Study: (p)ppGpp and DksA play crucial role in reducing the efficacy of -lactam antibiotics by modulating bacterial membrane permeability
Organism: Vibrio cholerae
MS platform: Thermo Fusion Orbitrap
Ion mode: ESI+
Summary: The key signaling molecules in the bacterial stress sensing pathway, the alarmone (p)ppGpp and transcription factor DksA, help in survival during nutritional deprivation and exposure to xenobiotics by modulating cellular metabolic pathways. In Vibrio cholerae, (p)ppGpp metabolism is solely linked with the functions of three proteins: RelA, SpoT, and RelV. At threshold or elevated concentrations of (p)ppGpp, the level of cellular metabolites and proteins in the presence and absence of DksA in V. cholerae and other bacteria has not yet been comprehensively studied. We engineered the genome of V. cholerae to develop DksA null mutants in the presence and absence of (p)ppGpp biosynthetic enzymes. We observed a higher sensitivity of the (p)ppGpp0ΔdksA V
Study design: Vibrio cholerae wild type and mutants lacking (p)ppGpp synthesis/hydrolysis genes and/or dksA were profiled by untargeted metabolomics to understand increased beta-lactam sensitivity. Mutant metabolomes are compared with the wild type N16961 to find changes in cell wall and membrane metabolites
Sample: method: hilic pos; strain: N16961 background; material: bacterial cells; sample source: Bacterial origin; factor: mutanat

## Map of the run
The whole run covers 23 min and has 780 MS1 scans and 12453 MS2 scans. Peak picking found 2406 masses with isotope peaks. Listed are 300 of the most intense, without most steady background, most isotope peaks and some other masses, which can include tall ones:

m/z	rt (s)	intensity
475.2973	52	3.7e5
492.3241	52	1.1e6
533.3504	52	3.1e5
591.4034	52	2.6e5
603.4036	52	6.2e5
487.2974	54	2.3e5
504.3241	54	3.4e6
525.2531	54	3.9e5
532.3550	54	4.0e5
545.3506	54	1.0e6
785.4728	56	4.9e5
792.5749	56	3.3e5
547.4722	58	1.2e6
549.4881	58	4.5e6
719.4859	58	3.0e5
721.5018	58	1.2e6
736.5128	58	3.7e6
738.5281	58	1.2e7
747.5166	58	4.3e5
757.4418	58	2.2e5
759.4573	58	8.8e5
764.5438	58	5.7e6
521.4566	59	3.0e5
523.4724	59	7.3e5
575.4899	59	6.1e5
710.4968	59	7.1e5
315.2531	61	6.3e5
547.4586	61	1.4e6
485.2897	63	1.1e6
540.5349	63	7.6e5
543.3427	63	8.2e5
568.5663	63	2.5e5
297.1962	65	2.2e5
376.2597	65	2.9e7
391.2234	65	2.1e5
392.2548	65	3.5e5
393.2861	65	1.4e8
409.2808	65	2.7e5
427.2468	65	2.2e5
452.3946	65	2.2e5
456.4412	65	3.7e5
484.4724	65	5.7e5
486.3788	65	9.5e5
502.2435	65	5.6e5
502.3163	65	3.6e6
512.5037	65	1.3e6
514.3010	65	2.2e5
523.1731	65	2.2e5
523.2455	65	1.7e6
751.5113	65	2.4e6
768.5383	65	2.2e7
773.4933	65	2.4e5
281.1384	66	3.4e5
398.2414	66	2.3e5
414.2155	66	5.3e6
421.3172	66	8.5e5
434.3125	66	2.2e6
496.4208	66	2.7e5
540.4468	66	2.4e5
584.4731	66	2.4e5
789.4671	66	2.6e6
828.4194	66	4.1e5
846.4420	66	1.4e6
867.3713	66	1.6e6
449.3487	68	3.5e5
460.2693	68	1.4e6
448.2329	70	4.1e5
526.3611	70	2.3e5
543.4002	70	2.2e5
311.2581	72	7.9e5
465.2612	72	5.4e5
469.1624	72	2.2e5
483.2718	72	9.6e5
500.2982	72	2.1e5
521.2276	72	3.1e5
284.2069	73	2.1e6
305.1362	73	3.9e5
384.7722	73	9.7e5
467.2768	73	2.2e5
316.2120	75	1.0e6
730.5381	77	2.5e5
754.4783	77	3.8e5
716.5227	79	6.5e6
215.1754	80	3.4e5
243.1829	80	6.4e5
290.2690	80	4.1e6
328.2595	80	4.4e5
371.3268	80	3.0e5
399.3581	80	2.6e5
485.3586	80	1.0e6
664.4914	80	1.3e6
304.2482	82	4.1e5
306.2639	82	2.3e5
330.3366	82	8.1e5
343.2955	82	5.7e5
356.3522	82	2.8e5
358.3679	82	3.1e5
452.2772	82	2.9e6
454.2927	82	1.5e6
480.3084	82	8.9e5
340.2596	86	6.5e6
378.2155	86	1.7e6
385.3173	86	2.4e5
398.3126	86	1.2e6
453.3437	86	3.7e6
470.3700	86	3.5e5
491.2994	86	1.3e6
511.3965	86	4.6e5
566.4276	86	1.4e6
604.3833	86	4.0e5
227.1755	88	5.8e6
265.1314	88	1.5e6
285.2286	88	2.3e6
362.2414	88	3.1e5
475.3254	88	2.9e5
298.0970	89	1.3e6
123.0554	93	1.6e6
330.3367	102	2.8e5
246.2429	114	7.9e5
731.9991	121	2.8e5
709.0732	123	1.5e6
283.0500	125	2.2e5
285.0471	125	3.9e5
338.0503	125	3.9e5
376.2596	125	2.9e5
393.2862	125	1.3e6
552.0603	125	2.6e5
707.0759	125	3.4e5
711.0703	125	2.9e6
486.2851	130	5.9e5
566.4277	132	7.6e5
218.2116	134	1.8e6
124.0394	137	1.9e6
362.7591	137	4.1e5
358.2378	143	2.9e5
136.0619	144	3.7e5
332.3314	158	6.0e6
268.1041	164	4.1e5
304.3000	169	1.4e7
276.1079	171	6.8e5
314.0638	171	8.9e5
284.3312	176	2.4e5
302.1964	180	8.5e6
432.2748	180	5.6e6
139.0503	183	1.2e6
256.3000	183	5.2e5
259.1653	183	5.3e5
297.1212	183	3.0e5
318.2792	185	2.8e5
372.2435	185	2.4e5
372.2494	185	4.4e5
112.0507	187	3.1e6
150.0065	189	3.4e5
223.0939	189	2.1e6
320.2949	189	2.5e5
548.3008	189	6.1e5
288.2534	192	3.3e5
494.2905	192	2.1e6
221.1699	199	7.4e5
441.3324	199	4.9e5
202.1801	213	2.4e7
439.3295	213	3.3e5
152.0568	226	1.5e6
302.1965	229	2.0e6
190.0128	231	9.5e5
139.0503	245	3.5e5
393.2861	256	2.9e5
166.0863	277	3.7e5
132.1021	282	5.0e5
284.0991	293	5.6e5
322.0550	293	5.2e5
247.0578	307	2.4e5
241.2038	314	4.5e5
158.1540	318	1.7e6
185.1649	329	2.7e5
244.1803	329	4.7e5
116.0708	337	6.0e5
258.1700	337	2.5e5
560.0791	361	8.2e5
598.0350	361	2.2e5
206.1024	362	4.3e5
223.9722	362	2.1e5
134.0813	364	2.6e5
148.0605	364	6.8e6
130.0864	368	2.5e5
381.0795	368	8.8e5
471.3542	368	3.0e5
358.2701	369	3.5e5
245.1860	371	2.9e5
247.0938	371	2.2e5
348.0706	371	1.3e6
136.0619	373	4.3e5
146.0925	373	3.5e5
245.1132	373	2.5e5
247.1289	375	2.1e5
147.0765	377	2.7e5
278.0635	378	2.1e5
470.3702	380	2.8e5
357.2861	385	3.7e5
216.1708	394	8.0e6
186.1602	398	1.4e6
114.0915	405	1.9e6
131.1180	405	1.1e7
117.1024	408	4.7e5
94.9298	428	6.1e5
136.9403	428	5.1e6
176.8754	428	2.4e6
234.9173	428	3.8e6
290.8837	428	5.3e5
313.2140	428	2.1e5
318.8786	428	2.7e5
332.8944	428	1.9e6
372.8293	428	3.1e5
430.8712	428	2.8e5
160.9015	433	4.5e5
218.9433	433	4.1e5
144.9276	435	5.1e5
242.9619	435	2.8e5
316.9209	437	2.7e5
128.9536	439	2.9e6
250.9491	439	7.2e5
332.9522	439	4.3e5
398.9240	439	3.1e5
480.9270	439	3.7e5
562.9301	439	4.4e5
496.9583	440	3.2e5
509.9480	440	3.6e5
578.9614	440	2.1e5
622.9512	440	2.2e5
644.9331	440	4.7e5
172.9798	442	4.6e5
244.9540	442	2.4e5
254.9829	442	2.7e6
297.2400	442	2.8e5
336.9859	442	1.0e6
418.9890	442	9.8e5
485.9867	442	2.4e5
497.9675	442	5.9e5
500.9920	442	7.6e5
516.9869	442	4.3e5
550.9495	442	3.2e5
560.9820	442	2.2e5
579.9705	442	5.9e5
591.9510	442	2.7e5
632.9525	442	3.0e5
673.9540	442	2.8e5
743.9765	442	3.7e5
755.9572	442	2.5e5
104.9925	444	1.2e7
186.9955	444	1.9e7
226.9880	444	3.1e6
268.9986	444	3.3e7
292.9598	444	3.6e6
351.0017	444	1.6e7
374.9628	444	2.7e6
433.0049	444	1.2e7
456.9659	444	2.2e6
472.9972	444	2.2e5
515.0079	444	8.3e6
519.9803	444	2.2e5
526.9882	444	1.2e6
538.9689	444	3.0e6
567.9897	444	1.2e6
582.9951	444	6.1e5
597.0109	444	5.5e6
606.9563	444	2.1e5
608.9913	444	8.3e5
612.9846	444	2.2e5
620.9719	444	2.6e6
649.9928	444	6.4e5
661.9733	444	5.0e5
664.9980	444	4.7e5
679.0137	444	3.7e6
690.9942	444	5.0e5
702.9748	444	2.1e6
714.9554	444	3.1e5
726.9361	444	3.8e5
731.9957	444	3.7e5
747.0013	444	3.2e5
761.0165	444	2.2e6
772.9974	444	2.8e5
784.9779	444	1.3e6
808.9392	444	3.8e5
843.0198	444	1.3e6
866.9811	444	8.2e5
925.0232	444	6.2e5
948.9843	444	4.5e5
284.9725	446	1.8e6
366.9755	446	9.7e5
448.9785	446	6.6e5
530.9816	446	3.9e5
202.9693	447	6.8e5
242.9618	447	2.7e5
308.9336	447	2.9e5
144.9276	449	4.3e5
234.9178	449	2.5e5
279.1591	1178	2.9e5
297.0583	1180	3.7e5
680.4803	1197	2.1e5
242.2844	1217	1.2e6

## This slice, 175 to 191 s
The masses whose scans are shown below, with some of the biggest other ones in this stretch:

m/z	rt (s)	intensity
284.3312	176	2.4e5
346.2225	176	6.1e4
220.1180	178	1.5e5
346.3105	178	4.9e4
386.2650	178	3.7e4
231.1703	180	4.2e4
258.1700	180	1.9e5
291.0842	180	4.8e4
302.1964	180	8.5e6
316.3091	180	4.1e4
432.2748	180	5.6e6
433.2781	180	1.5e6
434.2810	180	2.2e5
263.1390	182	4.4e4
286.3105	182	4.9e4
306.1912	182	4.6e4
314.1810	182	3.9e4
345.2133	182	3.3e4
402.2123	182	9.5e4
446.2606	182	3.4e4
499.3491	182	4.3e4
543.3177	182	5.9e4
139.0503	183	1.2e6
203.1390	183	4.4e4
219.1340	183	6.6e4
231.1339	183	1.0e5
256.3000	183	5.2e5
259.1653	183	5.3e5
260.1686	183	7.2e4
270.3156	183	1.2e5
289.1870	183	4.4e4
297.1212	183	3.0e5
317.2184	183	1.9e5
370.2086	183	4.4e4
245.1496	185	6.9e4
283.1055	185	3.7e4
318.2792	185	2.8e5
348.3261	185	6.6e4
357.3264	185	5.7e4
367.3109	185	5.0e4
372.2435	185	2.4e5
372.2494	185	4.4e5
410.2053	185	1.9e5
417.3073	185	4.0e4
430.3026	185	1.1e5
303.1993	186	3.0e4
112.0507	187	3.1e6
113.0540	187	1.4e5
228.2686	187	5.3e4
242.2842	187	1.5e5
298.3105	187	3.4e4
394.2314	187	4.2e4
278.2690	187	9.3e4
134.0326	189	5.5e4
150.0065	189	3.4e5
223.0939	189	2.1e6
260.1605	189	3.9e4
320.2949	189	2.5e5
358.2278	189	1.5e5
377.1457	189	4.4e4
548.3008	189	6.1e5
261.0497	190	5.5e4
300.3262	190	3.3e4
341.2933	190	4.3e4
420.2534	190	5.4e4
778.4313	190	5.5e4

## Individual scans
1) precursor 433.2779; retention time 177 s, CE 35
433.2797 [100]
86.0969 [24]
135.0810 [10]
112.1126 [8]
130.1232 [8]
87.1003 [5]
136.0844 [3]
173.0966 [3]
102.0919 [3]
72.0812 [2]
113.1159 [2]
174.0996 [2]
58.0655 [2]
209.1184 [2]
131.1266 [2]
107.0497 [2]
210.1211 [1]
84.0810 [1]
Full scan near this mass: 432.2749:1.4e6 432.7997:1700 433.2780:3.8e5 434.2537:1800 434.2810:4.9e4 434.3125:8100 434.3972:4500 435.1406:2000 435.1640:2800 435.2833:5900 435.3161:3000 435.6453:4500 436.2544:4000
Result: Ion C25H38NO5+, likely [M+H]+ of C25H37NO5; structure open. Likely class: Benzene and substituted derivatives. The selected precursor is its M+1 isotope peak.

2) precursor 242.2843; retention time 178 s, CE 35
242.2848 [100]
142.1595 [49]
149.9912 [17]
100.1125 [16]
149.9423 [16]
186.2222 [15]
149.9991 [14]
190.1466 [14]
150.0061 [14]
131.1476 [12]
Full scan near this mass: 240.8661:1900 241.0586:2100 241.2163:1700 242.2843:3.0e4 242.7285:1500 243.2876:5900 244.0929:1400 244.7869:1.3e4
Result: [M]+ of C16H36N; best candidate, uncertain: Tetrabutylammonium, CCCC[N+](CCCC)(CCCC)CCCC.

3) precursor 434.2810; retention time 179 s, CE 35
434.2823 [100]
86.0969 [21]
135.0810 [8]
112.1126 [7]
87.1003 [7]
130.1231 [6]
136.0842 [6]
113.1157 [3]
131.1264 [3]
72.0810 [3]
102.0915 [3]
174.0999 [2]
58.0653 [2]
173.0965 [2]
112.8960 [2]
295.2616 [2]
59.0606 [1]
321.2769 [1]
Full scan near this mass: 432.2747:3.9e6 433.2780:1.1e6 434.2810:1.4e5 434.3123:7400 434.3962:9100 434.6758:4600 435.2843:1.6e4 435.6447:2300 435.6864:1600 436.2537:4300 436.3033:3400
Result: Best ion formula, uncertain: C25H38NO5+. The selected precursor is its M+2 isotope peak.

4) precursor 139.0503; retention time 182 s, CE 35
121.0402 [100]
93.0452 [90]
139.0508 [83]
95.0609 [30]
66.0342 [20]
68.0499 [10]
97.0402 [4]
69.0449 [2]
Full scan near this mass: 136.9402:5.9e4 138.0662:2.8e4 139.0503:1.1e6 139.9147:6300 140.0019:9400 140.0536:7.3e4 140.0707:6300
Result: [M+H]+ of Urocanic acid (C6H6N2O2); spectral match. c1[nH]cnc1C=CC(=O)O. Compound class: Organoheterocyclic compounds > Azoles.
Peak formulas, by exact mass:
  66.0342 C4H4N+ (loss of C2H3NO2)
  68.0499 C4H6N+ (loss of C2HNO2)
  69.0449 C3H5N2+ (loss of C3H2O2)
  93.0452 C5H5N2+ (loss of CH2O2)
  95.0609 C5H7N2+ (loss of CO2)
  97.0402 C4H5N2O+ (loss of C2H2O)
  121.0402 C6H5N2O+ (loss of H2O)
  139.0508 C6H7N2O2+ precursor

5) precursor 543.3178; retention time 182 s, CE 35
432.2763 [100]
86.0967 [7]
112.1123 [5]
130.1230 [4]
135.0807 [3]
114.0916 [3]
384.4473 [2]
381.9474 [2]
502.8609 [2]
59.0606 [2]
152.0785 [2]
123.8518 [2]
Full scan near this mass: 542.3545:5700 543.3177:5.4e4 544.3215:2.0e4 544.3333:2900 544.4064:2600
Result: Tentative formulas, best first: C29H43N4O6+, score 0.30.

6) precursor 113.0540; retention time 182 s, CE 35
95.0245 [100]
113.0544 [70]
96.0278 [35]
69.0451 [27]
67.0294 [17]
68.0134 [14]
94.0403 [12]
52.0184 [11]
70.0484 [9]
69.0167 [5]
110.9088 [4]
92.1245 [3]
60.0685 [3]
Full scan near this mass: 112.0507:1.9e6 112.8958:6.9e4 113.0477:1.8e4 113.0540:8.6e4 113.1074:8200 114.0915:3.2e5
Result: [M+H]+ of C4H5N3O, probably Cytosine, N=c1ccnc(O)[nH]1. Likely class: Diazines. The selected precursor is its M+1 isotope peak. The spectrum may be mixed.

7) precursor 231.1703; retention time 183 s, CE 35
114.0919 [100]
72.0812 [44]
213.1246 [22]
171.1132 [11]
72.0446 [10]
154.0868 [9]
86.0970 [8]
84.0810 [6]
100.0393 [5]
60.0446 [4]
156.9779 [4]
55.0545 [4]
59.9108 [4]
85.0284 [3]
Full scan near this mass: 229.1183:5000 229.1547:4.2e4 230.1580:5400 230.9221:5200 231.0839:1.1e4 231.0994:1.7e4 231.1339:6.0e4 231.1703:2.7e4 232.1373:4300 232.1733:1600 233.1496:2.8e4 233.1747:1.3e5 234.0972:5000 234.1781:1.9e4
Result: Ion C11H23N2O3+, likely [M+H]+ of C11H22N2O3; structure open. Likely class: Carboxylic acids and derivatives.
Peak formulas, by exact mass:
  60.0446 C2H6NO+ (loss of C9H17NO2)
  72.0446 C3H6NO+ (loss of C8H17NO2)
  72.0812 C4H10N+ (loss of C7H13NO3)
  84.0810 C5H10N+ (loss of C6H13NO3)
  86.0970 C5H12N+ (loss of C6H11NO3)
  100.0393 C4H6NO2+ (loss of C7H17NO)
  114.0919 C6H12NO+ (loss of C5H11NO2)
  154.0868 C8H12NO2+
  171.1132 C8H15N2O2+ (loss of C3H8O)

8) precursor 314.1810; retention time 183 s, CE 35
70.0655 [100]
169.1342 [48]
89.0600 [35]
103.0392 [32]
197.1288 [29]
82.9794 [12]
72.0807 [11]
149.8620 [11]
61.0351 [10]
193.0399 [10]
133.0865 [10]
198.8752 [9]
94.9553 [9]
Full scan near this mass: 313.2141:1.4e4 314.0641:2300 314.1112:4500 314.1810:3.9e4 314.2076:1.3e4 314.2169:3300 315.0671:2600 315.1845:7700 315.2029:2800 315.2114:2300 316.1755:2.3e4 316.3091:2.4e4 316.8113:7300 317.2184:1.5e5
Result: No annotation.

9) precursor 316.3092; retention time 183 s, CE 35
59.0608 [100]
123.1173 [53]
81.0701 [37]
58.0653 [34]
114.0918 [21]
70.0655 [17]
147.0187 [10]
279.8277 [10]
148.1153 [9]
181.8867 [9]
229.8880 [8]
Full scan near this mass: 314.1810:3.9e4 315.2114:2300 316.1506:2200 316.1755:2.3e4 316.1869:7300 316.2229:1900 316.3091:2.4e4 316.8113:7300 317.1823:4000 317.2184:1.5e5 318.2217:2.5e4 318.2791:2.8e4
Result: No annotation. The spectrum may be mixed.

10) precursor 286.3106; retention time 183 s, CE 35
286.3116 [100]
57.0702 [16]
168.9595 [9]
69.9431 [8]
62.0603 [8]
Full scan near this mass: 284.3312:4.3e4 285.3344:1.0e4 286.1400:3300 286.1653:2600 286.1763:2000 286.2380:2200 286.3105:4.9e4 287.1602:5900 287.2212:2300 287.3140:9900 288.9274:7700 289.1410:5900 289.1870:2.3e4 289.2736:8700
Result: Ion formula C18H40NO+; adduct and structure open.
Ranked candidates for C18H39NO [M+H]+:
  0.47 2-hexadecoxyethanamine, CCCCCCCCCCCCCCCCOCCN
  0.53 something else
Peak formulas, by exact mass:
  57.0702 C4H9+
  62.0603 C2H8NO+
  286.3116 C18H40NO+ precursor

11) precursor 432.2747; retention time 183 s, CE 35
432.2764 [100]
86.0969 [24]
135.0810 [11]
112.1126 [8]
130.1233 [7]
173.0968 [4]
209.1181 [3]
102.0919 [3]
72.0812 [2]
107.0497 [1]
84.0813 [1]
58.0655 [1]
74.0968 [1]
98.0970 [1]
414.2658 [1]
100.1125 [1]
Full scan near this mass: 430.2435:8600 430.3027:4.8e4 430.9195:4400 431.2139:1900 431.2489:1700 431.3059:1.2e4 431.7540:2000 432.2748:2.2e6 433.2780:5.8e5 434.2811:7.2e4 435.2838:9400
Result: Ion formula C25H38NO5+; adduct and structure open. Likely class: Benzene and substituted derivatives.
Peak formulas, by exact mass:
  58.0655 C3H8N+
  72.0812 C4H10N+
  84.0813 C5H10N+
  86.0969 C5H12N+
  102.0919 C5H12NO+
  107.0497 C7H7O+
  112.1126 C7H14N+
  130.1233 C7H16NO+
  135.0810 C9H11O+
  173.0968 C12H13O+
  209.1181 C12H17O3+
  432.2764 C25H38NO5+ precursor

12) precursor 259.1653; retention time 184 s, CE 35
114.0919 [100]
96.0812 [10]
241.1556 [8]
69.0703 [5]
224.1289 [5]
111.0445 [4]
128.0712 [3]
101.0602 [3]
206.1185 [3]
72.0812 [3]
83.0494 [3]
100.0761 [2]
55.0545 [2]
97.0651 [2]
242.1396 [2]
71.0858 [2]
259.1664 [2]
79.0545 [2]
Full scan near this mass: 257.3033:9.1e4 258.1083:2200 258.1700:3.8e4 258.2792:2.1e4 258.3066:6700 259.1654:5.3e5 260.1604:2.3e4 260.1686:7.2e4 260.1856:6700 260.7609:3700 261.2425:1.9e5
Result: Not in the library, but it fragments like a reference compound (CCCC(=O)NCCCCCC(=O)O) offset by +57.0215 = +C2H3NO. Formula C12H22N2O4, [M+H]+. The formula is firmer than the structure.
Peak formulas, by exact mass:
  55.0545 C4H7+
  69.0703 C5H9+ (loss of C7H14N2O4)
  72.0812 C4H10N+ (loss of C8H13NO4)
  79.0545 C6H7+ (loss of C6H16N2O4)
  96.0812 C6H10N+ (loss of C6H13NO4)
  97.0651 C6H9O+ (loss of C6H14N2O3)
  100.0761 C5H10NO+ (loss of C7H13NO3)
  114.0919 C6H12NO+ (loss of C6H11NO3)
  128.0712 C6H10NO2+ (loss of C6H13NO2)
  259.1664 C12H23N2O4+ precursor

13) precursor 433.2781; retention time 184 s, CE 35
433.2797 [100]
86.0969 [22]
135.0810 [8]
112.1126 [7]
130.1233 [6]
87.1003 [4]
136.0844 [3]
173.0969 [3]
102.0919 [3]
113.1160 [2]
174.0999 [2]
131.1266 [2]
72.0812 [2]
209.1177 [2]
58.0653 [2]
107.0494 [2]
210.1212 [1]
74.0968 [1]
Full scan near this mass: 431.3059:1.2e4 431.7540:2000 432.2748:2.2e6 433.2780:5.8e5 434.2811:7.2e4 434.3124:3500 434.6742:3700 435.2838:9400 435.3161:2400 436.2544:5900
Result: Ion C25H38NO5+, likely [M+H]+ of C25H37NO5; structure open. Likely class: Benzene and substituted derivatives. The selected precursor is its M+1 isotope peak.

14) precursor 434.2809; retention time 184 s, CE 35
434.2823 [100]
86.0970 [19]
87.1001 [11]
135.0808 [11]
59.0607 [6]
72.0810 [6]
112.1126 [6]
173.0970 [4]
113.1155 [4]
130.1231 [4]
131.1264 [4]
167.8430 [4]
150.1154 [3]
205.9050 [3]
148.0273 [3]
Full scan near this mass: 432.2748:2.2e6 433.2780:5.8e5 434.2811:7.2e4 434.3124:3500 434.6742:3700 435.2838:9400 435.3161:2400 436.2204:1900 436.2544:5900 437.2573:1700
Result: Best ion formula, uncertain: C25H38NO5+. The selected precursor is its M+2 isotope peak.

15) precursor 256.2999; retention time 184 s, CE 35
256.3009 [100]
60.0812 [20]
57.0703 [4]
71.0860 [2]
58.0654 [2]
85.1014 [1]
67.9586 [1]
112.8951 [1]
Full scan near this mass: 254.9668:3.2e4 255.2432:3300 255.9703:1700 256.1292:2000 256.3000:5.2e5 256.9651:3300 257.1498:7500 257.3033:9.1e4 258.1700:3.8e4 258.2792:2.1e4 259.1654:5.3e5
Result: [M]+ of C17H38N. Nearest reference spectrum Trimethyltetradecylammonium, CCCCCCCCCCCCCC[N+](C)(C)C; the fit is partial, so an isomer is as likely. Branching and double-bond position are not determined by this spectrum. (Organonitrogen compounds).
Peak formulas, by exact mass:
  57.0703 C4H9+ (loss of C13H29N)
  58.0654 C3H8N+ (loss of C14H30)
  60.0812 C3H10N+ (loss of C14H28)
  71.0860 C5H11+ (loss of C12H27N)
  85.1014 C6H13+ (loss of C11H25N)
  256.3009 C17H38N+ precursor

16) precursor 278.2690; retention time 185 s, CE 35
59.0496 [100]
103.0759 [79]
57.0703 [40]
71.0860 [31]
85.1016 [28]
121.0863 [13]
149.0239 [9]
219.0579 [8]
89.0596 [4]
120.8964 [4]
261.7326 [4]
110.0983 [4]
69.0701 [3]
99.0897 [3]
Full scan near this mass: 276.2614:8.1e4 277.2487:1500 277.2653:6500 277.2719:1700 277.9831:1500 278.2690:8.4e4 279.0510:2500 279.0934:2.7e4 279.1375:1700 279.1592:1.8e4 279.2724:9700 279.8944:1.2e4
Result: [M+NH4]+ of C15H32O3; a weak lead is 1-[2-(2-methoxyethoxy)ethoxy]decane, CCCCCCCCCCOCCOCCOC or something close to it. Likely class: Organooxygen compounds.
Peak formulas, by exact mass:
  57.0703 C4H9+
  59.0496 C3H7O+
  71.0860 C5H11+
  85.1016 C6H13+
  103.0759 C5H11O2+
  121.0863 C5H13O3+ (loss of C10H23N)

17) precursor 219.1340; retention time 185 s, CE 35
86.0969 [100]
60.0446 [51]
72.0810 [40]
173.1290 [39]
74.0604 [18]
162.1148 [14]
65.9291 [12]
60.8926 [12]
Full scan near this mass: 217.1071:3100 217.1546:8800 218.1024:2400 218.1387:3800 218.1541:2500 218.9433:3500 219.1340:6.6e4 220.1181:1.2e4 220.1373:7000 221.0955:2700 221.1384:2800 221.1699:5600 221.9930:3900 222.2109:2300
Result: Ion C9H19N2O4+, likely [M+H]+ of C9H18N2O4; structure open. Likely class: Carboxylic acids and derivatives.
Peak formulas, by exact mass:
  60.0446 C2H6NO+ (loss of C7H13NO3)
  72.0810 C4H10N+ (loss of C5H9NO4)
  74.0604 C3H8NO+ (loss of C6H11NO3)
  86.0969 C5H12N+ (loss of C4H7NO4)
  173.1290 C8H17N2O2+ (loss of CH2O2)

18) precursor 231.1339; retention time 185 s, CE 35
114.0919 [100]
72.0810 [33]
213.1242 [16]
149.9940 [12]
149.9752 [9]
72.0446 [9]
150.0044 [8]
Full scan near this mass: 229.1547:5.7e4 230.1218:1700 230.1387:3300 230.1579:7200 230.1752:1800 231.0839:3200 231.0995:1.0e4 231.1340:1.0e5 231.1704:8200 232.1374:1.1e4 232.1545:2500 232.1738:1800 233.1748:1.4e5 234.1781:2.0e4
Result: Ion C10H19N2O4+, likely [M+H]+ of C10H18N2O4; structure open.
Ranked candidates for C10H18N2O4 [M+H]+:
  0.17 CC(=O)NCCCCNC(=O)CCC(=O)O (in silico)
  0.83 something else
Peak formulas, by exact mass:
  72.0446 C3H6NO+ (loss of C7H13NO3)
  72.0810 C4H10N+ (loss of C6H9NO4)
  114.0919 C6H12NO+ (loss of C4H7NO3)
  213.1242 C10H17N2O3+ (loss of H2O)

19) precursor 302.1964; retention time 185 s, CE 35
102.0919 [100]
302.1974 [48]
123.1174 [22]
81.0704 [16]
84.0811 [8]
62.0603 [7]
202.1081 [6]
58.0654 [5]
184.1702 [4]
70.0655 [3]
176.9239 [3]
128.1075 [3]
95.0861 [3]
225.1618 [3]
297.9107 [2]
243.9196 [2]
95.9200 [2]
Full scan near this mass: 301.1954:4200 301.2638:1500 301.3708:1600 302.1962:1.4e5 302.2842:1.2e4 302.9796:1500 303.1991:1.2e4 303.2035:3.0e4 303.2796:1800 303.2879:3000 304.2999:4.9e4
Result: [M+H]+ of C15H27NO5; best candidate, uncertain: CC1(C)CC(OC(=O)CCC(=O)O)CC(C)(C)N1CCO.
Ranked candidates for C15H27NO5 [M+H]+:
  0.63 CC1(C)CC(OC(=O)CCC(=O)O)CC(C)(C)N1CCO
  0.05 CC1(C)CC(O)CC(C)(C)N1CCOC(=O)CCC(=O)O
  0.04 CCON1C(C)(C)CC(OC(=O)CCC(=O)O)CC1(C)C
  0.03 CC(O)N1C(C)(C)CC(OC(=O)CCC(=O)O)CC1(C)C
  0.25 something else
Peak formulas, by exact mass:
  58.0654 C3H8N+
  62.0603 C2H8NO+
  81.0704 C6H9+
  84.0811 C5H10N+
  102.0919 C5H12NO+
  123.1174 C9H15+ (loss of C6H13NO5)
  184.1702 C11H22NO+ (loss of C4H6O4)
  202.1081 C9H16NO4+ (loss of C6H12O)
  302.1974 C15H28NO5+ precursor

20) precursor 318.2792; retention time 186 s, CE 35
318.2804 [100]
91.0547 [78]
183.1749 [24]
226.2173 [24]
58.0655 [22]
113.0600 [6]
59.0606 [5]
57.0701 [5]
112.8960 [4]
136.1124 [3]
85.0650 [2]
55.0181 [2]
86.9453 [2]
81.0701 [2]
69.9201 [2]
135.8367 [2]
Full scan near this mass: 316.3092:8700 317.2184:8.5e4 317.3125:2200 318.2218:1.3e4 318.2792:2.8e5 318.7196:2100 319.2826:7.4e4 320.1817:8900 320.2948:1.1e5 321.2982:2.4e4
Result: Ion formula C21H36NO+; adduct and structure open. Likely class: Benzene and substituted derivatives.
Peak formulas, by exact mass:
  57.0701 C4H9+
  58.0655 C3H8N+
  91.0547 C7H7+
  183.1749 C12H23O+ (loss of C9H13N)
  226.2173 C14H28NO+ (loss of C7H8)
  318.2804 C21H36NO+ precursor

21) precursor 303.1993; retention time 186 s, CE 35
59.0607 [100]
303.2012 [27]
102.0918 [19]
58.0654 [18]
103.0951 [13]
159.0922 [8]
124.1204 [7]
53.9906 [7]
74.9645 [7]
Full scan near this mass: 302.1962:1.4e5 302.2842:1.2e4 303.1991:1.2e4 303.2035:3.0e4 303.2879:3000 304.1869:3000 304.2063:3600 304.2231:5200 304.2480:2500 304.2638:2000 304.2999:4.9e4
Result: Ion formula C15H28NO5+; adduct and structure open. The selected precursor is its M+1 isotope peak. The spectrum may be mixed.

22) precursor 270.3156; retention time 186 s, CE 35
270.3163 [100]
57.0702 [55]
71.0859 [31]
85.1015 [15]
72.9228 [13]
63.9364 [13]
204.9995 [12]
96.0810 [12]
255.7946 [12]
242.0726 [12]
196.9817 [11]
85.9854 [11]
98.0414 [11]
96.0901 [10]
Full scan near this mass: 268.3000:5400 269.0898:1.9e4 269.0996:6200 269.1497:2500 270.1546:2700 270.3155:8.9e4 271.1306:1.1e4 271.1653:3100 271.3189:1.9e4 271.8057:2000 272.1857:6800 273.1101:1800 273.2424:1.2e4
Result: Ion formula C18H40N+; adduct and structure open.

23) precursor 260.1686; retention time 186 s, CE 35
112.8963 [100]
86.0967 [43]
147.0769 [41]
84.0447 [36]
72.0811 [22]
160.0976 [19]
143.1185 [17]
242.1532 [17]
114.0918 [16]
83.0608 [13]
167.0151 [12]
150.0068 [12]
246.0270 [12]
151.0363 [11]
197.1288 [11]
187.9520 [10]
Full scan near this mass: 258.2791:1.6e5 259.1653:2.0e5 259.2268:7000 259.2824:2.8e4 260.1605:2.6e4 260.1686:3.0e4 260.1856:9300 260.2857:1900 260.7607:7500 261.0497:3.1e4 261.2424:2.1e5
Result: Best ion formula, uncertain: C12H23N2O4+. The selected precursor is its M+1 isotope peak. The spectrum may be mixed.

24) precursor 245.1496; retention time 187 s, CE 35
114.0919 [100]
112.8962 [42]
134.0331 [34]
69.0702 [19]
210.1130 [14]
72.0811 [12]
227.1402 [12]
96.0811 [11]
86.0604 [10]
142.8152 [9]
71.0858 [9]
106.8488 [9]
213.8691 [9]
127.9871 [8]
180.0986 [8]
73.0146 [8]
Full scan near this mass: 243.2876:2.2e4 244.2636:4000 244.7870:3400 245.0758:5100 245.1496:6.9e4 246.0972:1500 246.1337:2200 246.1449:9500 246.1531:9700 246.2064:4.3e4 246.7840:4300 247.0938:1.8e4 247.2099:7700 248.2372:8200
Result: Best ion formula, uncertain: C11H21N2O4+. Likely class: Carboxylic acids and derivatives.
Peak formulas, by exact mass:
  69.0702 C5H9+ (loss of C6H12N2O4)
  71.0858 C5H11+ (loss of C6H10N2O4)
  72.0811 C4H10N+ (loss of C7H11NO4)
  86.0604 C4H8NO+ (loss of C7H13NO3)
  96.0811 C6H10N+ (loss of C5H11NO4)
  114.0919 C6H12NO+ (loss of C5H9NO3)
  210.1130 C11H16NO3+ (loss of H2O + NH3)
  227.1402 C11H19N2O3+ (loss of H2O)

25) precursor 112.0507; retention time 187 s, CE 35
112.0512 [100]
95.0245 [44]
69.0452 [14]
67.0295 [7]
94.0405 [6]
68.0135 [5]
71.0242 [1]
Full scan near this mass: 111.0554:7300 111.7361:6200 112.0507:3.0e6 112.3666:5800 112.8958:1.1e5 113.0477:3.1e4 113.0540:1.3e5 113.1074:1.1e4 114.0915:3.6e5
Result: [M+H]+ of Cytosine (C4H5N3O); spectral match. N=c1ccnc(O)[nH]1. (Organoheterocyclic compounds > Diazines).
Peak formulas, by exact mass:
  67.0295 C3H3N2+ (loss of CH3NO)
  68.0135 C3H2NO+ (loss of CH4N2)
  69.0452 C3H5N2+ (loss of HNCO)
  71.0242 C2H3N2O+ (loss of C2H3N)
  94.0405 C4H4N3+ (loss of H2O)
  95.0245 C4H3N2O+ (loss of NH3)
  112.0512 C4H6N3O+ precursor

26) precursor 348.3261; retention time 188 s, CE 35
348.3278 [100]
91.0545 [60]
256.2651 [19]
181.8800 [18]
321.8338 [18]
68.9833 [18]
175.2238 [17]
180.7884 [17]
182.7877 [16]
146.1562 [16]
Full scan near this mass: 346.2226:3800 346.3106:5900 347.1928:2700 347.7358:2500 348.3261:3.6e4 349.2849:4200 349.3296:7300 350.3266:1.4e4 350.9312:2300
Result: Best ion formula, uncertain: C23H42NO+.

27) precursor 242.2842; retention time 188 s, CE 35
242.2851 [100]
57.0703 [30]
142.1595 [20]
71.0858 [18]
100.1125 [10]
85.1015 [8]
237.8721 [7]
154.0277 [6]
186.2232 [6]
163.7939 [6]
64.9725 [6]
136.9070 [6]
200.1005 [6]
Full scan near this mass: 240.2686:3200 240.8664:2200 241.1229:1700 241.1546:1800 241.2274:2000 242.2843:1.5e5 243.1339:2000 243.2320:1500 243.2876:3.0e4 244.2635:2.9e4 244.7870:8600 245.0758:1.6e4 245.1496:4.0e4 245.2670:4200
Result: Ion formula C16H36N+; adduct and structure open. Likely class: Organonitrogen compounds.
Peak formulas, by exact mass:
  57.0703 C4H9+ (loss of C12H27N)
  71.0858 C5H11+ (loss of C11H25N)
  85.1015 C6H13+ (loss of C10H23N)
  100.1125 C6H14N+ (loss of C10H22)
  142.1595 C9H20N+ (loss of C7H16)
  186.2232 C12H28N+ (loss of C4H8)
  242.2851 C16H36N+ precursor

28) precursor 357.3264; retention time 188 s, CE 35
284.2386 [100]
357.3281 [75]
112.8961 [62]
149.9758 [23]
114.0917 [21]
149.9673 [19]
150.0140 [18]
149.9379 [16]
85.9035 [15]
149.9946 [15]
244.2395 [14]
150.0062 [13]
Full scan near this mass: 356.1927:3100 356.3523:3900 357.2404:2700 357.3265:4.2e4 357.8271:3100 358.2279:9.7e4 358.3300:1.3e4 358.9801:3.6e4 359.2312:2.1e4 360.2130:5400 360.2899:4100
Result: Best ion formula, uncertain: C24H41N2+. Some main peaks are unassigned, so the spectrum may be mixed.

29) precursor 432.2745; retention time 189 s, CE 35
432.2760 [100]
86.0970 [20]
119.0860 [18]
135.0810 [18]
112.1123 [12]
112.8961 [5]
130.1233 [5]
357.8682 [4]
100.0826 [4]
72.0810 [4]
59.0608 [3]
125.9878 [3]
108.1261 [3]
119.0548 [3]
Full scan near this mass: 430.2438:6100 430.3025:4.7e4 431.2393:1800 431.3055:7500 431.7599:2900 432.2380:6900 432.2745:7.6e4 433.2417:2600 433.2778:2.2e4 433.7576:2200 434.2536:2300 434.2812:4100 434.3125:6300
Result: Ion C25H38NO5+, likely [M+H]+ of C25H37NO5; structure open. Likely class: Benzene and substituted derivatives. A better scan would help confirm this.
Ranked candidates for C25H37NO5 [M+H]+:
  0.16 CCN(CC)CC(O)COc1ccc(C(C)(C)c2ccc(OCC(O)CO)cc2)cc1 (in silico)
  0.84 something else
Peak formulas, by exact mass:
  72.0810 C4H10N+
  86.0970 C5H12N+
  112.1123 C7H14N+
  119.0860 C9H11+
  130.1233 C7H16NO+
  135.0810 C9H11O+
  432.2760 C25H38NO5+ precursor

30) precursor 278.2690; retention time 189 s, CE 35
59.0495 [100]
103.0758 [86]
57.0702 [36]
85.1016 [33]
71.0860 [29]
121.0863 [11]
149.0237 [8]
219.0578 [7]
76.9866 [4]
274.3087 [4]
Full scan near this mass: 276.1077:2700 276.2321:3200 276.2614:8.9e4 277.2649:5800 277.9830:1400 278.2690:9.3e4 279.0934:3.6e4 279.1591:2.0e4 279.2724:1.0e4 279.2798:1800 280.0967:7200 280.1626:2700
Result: [M+NH4]+ of C15H32O3; a weak lead is 1-[2-(2-methoxyethoxy)ethoxy]decane, CCCCCCCCCCOCCOCCOC or something close to it. Likely class: Organooxygen compounds.
Peak formulas, by exact mass:
  57.0702 C4H9+
  59.0495 C3H7O+
  71.0860 C5H11+
  85.1016 C6H13+
  103.0758 C5H11O2+
  121.0863 C5H13O3+ (loss of C10H23N)

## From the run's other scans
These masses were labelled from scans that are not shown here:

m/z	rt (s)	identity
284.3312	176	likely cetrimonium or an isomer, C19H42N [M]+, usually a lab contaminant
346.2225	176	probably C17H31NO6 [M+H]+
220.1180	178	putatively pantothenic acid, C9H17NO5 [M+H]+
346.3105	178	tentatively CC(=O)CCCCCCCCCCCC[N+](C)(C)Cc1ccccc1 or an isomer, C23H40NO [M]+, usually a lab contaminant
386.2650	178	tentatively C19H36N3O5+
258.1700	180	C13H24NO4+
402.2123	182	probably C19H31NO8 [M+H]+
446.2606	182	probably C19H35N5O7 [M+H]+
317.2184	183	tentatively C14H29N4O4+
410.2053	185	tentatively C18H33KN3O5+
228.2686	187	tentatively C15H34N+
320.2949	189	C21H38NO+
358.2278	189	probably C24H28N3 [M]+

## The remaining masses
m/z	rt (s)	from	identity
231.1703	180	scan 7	probably C11H22N2O3 [M+H]+
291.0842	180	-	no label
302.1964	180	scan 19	tentatively CC1(C)CC(OC(=O)CCC(=O)O)CC(C)(C)N1CCO, C15H27NO5 [M+H]+, usually a lab contaminant
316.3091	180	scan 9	no label
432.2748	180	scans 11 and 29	probably C25H37NO5 [M+H]+
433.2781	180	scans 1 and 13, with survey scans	probably an isotope peak of 432.2748
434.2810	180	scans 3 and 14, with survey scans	probably an isotope peak of 432.2748
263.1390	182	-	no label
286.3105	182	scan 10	C18H40NO+
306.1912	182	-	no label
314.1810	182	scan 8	no label
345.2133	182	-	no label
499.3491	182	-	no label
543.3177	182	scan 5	no label
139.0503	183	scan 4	putatively Urocanic acid, C6H6N2O2 [M+H]+
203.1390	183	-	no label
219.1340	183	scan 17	probably C9H18N2O4 [M+H]+
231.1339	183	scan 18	probably C10H18N2O4 [M+H]+
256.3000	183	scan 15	tentatively Trimethyltetradecylammonium or an isomer, C17H38N [M]+, usually a lab contaminant
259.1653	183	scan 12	probably C12H22N2O4 [M+H]+
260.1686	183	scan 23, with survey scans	probably an isotope peak of 259.1653
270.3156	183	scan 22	probably C18H40N+
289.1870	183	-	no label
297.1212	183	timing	probably [M+K]+ of the molecule that gives 259.1653 (C12H22N2O4)
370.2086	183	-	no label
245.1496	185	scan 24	tentatively C11H21N2O4+
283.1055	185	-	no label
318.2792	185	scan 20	C21H36NO+
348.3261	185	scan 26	tentatively C23H42NO+
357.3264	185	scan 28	tentatively C24H41N2+ (the spectrum may be mixed)
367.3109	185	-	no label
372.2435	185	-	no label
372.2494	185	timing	probably [M+H]+ of the molecule that gives 410.2053 (tentatively C18H33N3O5)
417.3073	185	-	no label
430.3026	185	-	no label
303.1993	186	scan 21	perhaps an isotope peak of C15H28NO5+
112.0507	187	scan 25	putatively Cytosine, C4H5N3O [M+H]+
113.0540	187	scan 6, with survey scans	probably an isotope peak of 112.0507
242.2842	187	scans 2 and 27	tentatively Tetrabutylammonium, C16H36N [M]+, usually a lab contaminant
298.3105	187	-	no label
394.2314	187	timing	probably [M+Na]+ of the molecule that gives 410.2053 (tentatively C18H33N3O5)
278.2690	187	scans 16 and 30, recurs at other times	tentatively 1-[2-(2-methoxyethoxy)ethoxy]decane or an isomer, C15H32O3 [M+NH4]+, usually a lab contaminant (perhaps background, or a peak's tail)
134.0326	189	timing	probably [M+Na]+ of the molecule that gives 112.0507 (putatively Cytosine)
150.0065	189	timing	probably [M+K]+ of the molecule that gives 112.0507 (putatively Cytosine)
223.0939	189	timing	probably [2M+H]+ of the molecule that gives 112.0507 (putatively Cytosine)
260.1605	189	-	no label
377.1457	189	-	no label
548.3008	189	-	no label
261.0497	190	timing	probably [2M+K]+ of the molecule that gives 112.0507 (putatively Cytosine)
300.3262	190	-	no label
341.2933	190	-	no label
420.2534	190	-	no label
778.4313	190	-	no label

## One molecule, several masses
- At 183 s, 2 masses probably come from one molecule, C12H22N2O4: 259.1653 [M+H]+ and 297.1212 [M+K]+.
- At 185 s, 3 masses probably come from one molecule, C18H33N3O5: 410.2053 [M+K]+, 372.2494 [M+H]+ and 394.2314 [M+Na]+.
- At 187 s, 5 masses probably come from one molecule, putatively Cytosine (C4H5N3O): 112.0507 [M+H]+, 134.0326 [M+Na]+, 150.0065 [M+K]+, 223.0939 [2M+H]+ and 261.0497 [2M+K]+.